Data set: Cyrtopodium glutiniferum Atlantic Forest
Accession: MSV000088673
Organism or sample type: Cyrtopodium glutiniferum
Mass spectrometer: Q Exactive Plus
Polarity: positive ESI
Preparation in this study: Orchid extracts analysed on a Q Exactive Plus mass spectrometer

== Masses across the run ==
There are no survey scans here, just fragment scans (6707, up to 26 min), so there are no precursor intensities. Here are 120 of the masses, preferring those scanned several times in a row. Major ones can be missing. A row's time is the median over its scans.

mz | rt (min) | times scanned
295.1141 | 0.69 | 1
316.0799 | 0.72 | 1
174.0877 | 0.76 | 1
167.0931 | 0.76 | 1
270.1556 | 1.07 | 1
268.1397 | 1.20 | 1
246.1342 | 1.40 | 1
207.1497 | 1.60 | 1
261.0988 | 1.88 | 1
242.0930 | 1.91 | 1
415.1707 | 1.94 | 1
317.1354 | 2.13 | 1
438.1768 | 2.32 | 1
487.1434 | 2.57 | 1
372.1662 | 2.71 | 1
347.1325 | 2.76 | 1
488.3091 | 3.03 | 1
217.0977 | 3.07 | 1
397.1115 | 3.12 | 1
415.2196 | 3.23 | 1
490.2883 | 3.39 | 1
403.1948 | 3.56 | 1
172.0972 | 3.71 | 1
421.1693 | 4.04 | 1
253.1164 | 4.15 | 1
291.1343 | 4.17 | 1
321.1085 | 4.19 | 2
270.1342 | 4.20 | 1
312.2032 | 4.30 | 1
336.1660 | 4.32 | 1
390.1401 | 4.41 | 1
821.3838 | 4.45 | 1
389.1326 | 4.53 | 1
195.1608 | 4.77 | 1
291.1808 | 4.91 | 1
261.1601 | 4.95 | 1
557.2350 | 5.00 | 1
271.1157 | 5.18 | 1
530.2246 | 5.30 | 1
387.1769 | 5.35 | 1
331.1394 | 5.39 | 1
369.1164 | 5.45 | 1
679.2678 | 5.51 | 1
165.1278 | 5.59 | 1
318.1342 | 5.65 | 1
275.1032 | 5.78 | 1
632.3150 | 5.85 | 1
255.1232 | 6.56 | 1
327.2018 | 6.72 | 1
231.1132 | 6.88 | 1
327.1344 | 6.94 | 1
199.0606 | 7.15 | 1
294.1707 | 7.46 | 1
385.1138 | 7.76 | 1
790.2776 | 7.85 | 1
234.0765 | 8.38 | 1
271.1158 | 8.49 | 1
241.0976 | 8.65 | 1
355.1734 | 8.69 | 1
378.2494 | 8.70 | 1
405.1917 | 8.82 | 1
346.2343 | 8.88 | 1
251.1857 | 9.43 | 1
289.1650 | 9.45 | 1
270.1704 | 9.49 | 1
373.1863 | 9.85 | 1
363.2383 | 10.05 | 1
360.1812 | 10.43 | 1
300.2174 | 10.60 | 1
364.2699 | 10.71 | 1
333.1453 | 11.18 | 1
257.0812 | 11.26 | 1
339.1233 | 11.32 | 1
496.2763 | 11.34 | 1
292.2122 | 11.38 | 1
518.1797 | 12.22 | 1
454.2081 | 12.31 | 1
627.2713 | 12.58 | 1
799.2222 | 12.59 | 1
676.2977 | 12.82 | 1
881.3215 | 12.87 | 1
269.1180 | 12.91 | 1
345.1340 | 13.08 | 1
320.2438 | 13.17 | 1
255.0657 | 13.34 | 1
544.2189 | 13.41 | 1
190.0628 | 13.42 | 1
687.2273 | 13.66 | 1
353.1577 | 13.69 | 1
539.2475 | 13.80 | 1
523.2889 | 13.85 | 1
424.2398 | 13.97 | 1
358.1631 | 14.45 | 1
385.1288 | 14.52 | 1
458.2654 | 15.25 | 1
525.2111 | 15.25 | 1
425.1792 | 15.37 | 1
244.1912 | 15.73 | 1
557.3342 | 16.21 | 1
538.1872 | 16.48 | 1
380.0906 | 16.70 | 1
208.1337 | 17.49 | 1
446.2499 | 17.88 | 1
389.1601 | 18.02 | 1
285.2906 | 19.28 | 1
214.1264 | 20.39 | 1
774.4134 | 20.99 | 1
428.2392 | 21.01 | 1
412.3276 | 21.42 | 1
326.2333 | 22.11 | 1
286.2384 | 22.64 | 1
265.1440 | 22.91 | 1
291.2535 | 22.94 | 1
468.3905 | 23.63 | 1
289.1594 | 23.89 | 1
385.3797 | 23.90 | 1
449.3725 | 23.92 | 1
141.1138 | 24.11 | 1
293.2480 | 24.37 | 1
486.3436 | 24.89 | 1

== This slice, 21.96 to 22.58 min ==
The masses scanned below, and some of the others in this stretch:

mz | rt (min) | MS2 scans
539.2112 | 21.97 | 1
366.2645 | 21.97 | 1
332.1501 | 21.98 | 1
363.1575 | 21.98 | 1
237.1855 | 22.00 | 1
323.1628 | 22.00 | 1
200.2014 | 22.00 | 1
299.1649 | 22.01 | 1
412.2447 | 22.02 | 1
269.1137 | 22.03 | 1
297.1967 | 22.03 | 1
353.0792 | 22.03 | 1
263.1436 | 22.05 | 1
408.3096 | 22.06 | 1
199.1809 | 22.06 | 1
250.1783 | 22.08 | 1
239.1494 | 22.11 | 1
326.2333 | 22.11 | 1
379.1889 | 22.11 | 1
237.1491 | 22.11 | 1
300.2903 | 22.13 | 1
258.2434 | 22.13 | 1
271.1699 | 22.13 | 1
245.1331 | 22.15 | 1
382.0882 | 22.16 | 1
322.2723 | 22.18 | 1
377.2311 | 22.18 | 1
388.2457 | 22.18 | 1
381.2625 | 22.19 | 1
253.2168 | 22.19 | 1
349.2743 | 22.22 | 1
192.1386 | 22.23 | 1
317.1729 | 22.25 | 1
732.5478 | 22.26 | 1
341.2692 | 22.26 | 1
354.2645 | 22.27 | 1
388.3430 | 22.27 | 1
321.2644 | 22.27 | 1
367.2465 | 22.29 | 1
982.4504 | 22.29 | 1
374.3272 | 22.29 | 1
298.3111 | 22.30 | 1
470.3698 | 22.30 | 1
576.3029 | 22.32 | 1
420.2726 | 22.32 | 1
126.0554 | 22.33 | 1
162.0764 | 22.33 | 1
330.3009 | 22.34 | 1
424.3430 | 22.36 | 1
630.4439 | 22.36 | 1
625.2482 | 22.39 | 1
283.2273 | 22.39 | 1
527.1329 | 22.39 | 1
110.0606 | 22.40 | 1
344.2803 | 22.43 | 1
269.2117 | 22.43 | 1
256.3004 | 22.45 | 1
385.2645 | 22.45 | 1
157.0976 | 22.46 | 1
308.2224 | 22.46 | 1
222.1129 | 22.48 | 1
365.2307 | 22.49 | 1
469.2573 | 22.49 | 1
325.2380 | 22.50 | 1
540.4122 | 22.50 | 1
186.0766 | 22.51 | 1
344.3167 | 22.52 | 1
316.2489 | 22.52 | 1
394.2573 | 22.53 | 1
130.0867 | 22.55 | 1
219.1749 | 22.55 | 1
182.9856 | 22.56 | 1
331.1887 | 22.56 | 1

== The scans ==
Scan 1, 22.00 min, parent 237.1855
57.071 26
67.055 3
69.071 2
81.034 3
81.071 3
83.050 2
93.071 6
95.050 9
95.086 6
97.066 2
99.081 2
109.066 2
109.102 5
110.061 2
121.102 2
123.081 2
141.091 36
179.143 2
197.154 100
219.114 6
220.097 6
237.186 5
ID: Ion formula C15H25O2+; adduct and structure open. (p = 0.99)

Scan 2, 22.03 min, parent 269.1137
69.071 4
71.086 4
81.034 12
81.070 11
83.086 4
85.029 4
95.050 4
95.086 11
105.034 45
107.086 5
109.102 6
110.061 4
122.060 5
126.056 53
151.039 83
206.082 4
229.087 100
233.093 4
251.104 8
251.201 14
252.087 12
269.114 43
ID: Losses from the precursor: NH3 to 252.087. Tentative composition C12H17N2O5+. (p = 0.58)

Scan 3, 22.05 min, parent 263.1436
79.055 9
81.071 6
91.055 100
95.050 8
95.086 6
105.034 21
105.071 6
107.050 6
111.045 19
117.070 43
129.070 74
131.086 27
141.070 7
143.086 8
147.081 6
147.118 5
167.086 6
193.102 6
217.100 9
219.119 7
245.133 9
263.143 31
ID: Ion formula C19H19O+; adduct and structure open. (p = 1.00)

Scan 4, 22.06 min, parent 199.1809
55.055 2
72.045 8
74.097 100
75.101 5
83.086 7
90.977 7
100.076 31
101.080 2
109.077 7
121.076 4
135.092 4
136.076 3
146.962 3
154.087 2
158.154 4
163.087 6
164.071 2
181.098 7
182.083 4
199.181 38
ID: Ion C11H23N2O+, likely [M+H]+ of C11H22N2O; structure open. (p = 0.97). Likely class: Organic carbonic acids and derivatives.
Possible structures for C11H22N2O [M+H]+ (probability):
  0.17 3-cyclohexyl-1,1-diethylurea, CCN(CC)C(=O)NC1CCCCC1
  0.05 3-(cyclopentylmethyl)-1,1-diethylurea, CCN(CC)C(=O)NCC1CCCC1
  0.78 something else

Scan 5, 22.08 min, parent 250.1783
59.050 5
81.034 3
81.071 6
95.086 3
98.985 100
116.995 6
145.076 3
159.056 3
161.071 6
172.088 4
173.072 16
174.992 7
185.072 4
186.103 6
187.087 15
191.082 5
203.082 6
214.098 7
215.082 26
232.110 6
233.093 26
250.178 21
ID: Low-mass fragments fit 81.071 C6H9+. No confident formula. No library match.

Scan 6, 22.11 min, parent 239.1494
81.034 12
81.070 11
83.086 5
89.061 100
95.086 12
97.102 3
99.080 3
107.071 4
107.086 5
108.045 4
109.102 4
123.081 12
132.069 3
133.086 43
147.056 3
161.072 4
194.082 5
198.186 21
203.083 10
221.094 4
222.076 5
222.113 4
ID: Ion C10H23O6+, likely [M+H]+ of C10H22O6; structure open. (p = 0.91).
Possible structures for C10H22O6 [M+H]+ (probability):
  0.36 pentaethylene glycol, OCCOCCOCCOCCOCCO
  0.64 something else

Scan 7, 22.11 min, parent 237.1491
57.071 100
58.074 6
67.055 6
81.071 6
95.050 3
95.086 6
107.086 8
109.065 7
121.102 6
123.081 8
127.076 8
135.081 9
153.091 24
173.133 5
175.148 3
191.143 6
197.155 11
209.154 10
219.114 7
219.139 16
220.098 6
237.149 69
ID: Ion formula C14H21O3+; adduct and structure open. (p = 0.99)

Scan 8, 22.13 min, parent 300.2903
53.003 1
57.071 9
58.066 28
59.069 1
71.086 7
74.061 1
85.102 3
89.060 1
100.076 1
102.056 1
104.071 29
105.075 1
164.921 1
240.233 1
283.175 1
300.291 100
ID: Ion formula C18H38NO2+; adduct and structure open. (p = 1.00).
Possible structures (probability):
  0.06 laurcetium, CCCCCCCCCCCC[N+](C)(C)CC(=O)OCC as [M]+
  0.04 carboxymethyl-dimethyl-tetradecylazanium, CCCCCCCCCCCCCC[N+](C)(C)CC(=O)O as [M+H]+
  0.90 something else

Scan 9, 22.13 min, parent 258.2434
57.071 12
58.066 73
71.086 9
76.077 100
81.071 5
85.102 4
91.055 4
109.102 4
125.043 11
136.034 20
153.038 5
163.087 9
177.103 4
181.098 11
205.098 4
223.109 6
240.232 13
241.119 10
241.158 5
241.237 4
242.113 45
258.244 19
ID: Ion C15H32NO2+, likely [M+H]+ of C15H31NO2; structure open. (p = 0.99).
Possible structures for C15H31NO2 [M+H]+ (probability):
  0.10 Lauric isopropanolamide, CCCCCCCCCCCC(=O)NCC(C)O
  0.90 something else

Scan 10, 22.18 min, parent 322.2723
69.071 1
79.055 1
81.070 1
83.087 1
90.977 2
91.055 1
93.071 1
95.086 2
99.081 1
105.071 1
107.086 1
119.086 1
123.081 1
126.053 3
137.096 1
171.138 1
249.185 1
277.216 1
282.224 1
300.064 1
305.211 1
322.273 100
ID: Losses from the precursor: C2H7N to 277.216. Tentatively the lipid SPB 18:1;O2 (C18H37NO2, [M+Na]+). Another ion of the same compound would help confirm this. (p = 0.53)

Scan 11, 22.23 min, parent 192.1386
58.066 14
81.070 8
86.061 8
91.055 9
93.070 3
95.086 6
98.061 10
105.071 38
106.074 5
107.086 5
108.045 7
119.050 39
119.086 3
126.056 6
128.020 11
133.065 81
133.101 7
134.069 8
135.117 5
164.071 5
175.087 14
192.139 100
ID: Ion formula C12H18NO+; adduct and structure open. (p = 0.99)

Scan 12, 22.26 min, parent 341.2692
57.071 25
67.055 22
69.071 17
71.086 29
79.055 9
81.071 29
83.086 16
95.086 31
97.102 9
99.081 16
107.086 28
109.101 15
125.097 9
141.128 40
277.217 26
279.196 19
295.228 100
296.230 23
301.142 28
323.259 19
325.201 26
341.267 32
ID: Ion C20H37O4+, likely [M+H]+ of C20H36O4; structure open. (p = 0.92)

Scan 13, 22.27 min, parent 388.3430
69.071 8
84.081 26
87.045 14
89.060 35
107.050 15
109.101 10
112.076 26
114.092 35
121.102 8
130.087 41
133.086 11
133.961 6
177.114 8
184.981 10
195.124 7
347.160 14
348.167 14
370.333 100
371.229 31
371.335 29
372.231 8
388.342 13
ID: Ion formula C22H46NO4+; adduct and structure open. (p = 0.94)

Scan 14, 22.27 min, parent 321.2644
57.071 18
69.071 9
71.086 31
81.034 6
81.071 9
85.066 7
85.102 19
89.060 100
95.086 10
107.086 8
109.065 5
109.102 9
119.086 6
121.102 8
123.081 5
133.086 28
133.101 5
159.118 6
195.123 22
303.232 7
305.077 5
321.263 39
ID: Ion C17H37O5+, likely [M+H]+ of C17H36O5; structure open. (p = 0.94) Likely class: Organooxygen compounds.

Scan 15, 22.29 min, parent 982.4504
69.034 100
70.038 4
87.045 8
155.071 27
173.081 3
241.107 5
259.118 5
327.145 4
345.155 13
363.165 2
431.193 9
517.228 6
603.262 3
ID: Ion C44H72NO23+, likely [M+NH4]+ of C44H68O23; structure open. (p = 0.91).
Possible structures for C44H68O23 [M+NH4]+ (probability):
  0.19 CC(O)CC(=O)OC(C)CC(=O)OC(C)CC(=O)OC(C)CC(=O)OC(C)CC(=O)OC(C)CC(=O)OC(C)CC(=O)OC(C)CC(=O)OC(C)CC(=O)OC(C)CC(=O)OC(C)CC(=O)O (in silico)
  0.81 something else

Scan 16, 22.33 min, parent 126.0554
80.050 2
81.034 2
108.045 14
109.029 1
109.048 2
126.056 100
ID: Ion formula C6H8NO2+; adduct and structure open. (p = 1.00)

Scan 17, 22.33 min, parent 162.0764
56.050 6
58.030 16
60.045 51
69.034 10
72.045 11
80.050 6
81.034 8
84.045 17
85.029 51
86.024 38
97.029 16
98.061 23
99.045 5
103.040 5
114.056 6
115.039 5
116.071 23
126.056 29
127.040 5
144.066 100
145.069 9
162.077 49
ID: Ion formula C6H12NO4+; adduct and structure open. (p = 1.00).
Possible structures (probability):
  0.11 2-amino-3,4,5,6-tetrahydroxyhexanal, NC(C=O)C(O)C(O)C(O)CO as [M+H-H2O]+
  0.05 Glucosamine, NC1C(O)OC(CO)C(O)C1O as [M+H-H2O]+
  0.03 3-amino-2,3-dideoxy-scyllo-inosose, NC1CC(=O)C(O)C(O)C1O as [M+H]+
  0.81 something else

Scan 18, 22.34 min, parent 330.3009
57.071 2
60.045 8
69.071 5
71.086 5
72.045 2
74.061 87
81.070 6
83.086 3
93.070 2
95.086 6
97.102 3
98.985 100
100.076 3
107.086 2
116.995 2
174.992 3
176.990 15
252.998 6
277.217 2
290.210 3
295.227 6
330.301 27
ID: Ion formula C19H40NO3+; adduct and structure open. Some main peaks are unassigned, so the spectrum may be mixed.

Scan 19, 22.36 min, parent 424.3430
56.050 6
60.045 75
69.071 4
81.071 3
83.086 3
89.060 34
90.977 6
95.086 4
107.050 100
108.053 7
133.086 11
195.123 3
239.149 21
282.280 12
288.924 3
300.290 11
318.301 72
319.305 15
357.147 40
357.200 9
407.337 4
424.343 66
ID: Ion formula C25H46NO4+; adduct and structure open. (p = 1.00)

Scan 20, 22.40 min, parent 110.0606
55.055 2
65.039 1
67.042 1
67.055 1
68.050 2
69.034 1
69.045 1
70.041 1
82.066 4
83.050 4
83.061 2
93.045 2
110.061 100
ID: Ion formula C6H8NO+; adduct and structure open. (p = 0.95)

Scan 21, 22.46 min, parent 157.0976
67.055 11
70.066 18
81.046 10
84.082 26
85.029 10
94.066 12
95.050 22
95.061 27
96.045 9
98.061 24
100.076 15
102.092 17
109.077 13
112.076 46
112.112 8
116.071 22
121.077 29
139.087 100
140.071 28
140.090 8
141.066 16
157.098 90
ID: Ion formula C7H13N2O2+; adduct and structure open. (p = 0.98)

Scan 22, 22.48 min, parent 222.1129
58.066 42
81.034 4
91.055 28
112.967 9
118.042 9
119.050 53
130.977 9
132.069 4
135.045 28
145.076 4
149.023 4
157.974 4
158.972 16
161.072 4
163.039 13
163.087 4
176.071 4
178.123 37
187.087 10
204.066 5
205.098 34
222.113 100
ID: Ion formula C12H16NO3+; adduct and structure open. (p = 1.00)

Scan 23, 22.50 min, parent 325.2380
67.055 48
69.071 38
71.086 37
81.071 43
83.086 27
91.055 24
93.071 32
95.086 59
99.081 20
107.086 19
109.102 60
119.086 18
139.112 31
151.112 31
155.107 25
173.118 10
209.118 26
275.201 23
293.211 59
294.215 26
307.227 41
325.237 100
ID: Ion formula C19H33O4+; adduct and structure open. (p = 1.00)

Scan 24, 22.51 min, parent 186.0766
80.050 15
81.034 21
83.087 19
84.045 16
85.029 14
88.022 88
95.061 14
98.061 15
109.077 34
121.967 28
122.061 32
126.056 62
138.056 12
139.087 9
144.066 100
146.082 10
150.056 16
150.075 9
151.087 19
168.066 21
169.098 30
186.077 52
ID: Ion formula C8H12NO4+; adduct and structure open. (p = 1.00).
Possible structures (probability):
  0.22 N-Acetyl-D-Mannosamine, CC(=O)NC(C=O)C(O)C(O)C(O)CO as [M+H-2H2O]+
  0.06 2-Acetamidoglucal, CC(=O)NC1=COC(CO)C(O)C1O as [M+H-H2O]+
  0.04 CC(=O)NC1C2OCC(O2)C(O)C1O as [M+H-H2O]+
  0.68 something else

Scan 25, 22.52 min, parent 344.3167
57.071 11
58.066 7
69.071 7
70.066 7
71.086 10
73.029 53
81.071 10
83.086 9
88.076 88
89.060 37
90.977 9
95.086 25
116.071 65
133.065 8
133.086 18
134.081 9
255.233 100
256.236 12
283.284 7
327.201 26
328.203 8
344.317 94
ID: Ion formula C20H42NO3+; adduct and structure open. (p = 0.98)

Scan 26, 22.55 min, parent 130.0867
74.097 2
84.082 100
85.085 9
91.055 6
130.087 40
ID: Ion C6H12NO2+, likely [M+H]+ of C6H11NO2; structure open. (p = 0.90)

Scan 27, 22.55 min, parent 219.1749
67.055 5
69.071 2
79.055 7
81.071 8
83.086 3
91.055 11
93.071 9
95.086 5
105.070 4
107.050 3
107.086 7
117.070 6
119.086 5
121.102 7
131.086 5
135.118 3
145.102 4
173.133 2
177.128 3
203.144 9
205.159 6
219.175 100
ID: Ion formula C15H23O+; adduct and structure open. (p = 1.00)

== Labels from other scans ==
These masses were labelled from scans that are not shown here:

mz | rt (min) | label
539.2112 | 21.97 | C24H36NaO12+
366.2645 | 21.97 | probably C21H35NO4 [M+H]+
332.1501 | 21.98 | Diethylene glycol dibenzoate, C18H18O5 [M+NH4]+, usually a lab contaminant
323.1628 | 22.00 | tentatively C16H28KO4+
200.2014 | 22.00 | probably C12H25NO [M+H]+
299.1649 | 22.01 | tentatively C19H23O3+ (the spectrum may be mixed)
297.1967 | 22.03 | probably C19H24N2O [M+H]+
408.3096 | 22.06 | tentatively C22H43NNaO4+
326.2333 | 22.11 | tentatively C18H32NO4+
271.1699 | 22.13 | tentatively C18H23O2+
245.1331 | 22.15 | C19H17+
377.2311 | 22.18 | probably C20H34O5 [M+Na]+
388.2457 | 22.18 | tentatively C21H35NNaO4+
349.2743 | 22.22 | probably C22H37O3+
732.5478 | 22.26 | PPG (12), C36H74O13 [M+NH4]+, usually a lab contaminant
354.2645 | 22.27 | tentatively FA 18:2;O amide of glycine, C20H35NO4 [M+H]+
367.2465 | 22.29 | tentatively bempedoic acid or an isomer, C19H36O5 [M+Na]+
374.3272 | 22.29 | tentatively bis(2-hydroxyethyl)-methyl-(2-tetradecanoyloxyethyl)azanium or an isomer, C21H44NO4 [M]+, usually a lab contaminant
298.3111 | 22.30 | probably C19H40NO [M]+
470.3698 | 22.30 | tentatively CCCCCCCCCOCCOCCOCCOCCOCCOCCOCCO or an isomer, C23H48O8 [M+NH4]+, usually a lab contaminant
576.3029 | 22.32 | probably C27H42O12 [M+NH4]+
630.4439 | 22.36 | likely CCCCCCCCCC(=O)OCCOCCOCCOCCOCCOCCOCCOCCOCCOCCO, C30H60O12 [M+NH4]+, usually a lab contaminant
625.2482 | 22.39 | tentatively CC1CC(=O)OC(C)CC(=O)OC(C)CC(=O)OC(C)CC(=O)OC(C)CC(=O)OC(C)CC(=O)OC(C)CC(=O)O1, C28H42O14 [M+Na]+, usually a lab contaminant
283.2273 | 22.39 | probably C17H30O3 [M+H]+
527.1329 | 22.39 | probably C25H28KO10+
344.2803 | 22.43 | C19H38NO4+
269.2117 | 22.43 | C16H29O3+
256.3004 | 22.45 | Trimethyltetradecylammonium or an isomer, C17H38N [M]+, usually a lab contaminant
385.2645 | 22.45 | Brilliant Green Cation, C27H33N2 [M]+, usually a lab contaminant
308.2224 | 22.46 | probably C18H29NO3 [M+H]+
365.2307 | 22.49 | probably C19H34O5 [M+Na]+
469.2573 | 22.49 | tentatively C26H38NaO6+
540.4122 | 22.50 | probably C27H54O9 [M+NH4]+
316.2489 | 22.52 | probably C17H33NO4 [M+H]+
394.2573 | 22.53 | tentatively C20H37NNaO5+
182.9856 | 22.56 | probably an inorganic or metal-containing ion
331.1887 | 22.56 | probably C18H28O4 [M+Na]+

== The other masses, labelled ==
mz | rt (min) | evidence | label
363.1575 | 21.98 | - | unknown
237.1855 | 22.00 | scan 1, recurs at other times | C15H25O2+ (perhaps background, or a peak's tail)
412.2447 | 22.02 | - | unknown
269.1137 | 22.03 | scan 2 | tentatively C12H17N2O5+
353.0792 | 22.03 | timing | probably [M+K]+ of the molecule that gives 332.1501 (Diethylene glycol dibenzoate), usually a lab contaminant
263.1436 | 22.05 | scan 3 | C19H19O+
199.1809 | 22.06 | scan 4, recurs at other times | probably C11H22N2O [M+H]+ (perhaps background, or a peak's tail)
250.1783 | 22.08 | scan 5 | unknown
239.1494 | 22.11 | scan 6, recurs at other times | probably C10H22O6 [M+H]+ (perhaps background, or a peak's tail)
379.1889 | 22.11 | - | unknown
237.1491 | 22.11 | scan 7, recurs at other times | C14H21O3+ (perhaps background, or a peak's tail)
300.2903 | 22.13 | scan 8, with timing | probably [M+H]+ of the molecule that gives 322.2723 (tentatively SPB 18:1;O2)
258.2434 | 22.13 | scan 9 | probably C15H31NO2 [M+H]+
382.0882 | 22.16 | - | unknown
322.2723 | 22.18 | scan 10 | tentatively SPB 18:1;O2, C18H37NO2 [M+Na]+
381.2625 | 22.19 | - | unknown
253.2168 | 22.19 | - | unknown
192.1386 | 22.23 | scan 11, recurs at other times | C12H18NO+ (perhaps background, or a peak's tail)
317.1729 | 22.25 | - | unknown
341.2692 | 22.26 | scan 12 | probably C20H36O4 [M+H]+
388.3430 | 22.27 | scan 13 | C22H46NO4+
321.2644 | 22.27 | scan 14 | probably C17H36O5 [M+H]+
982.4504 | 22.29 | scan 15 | probably C44H68O23 [M+NH4]+
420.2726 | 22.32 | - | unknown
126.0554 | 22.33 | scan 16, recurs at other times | C6H8NO2+ (perhaps background, or a peak's tail)
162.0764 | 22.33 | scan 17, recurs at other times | C6H12NO4+ (perhaps background, or a peak's tail)
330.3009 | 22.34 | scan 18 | probably C19H40NO3+ (the spectrum may be mixed)
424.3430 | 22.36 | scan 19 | C25H46NO4+
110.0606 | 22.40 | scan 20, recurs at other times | C6H8NO+ (perhaps background, or a peak's tail)
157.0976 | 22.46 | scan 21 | C7H13N2O2+
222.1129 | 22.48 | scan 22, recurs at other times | C12H16NO3+ (perhaps background, or a peak's tail)
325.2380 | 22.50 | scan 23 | C19H33O4+
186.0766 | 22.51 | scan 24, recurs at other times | C8H12NO4+ (perhaps background, or a peak's tail)
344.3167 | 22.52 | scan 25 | C20H42NO3+
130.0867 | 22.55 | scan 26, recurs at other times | probably C6H11NO2 [M+H]+ (perhaps background, or a peak's tail)
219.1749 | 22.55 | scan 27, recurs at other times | C15H23O+ (perhaps background, or a peak's tail)

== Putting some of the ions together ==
- At 21.98 min, 2 masses probably come from one molecule, Diethylene glycol dibenzoate (C18H18O5), usually a lab contaminant: 332.1501 [M+NH4]+ and 353.0792 [M+K]+.
- At 22.18 min, 2 masses probably come from one molecule, tentatively SPB 18:1;O2 (C18H37NO2): 322.2723 [M+Na]+ and 300.2903 [M+H]+.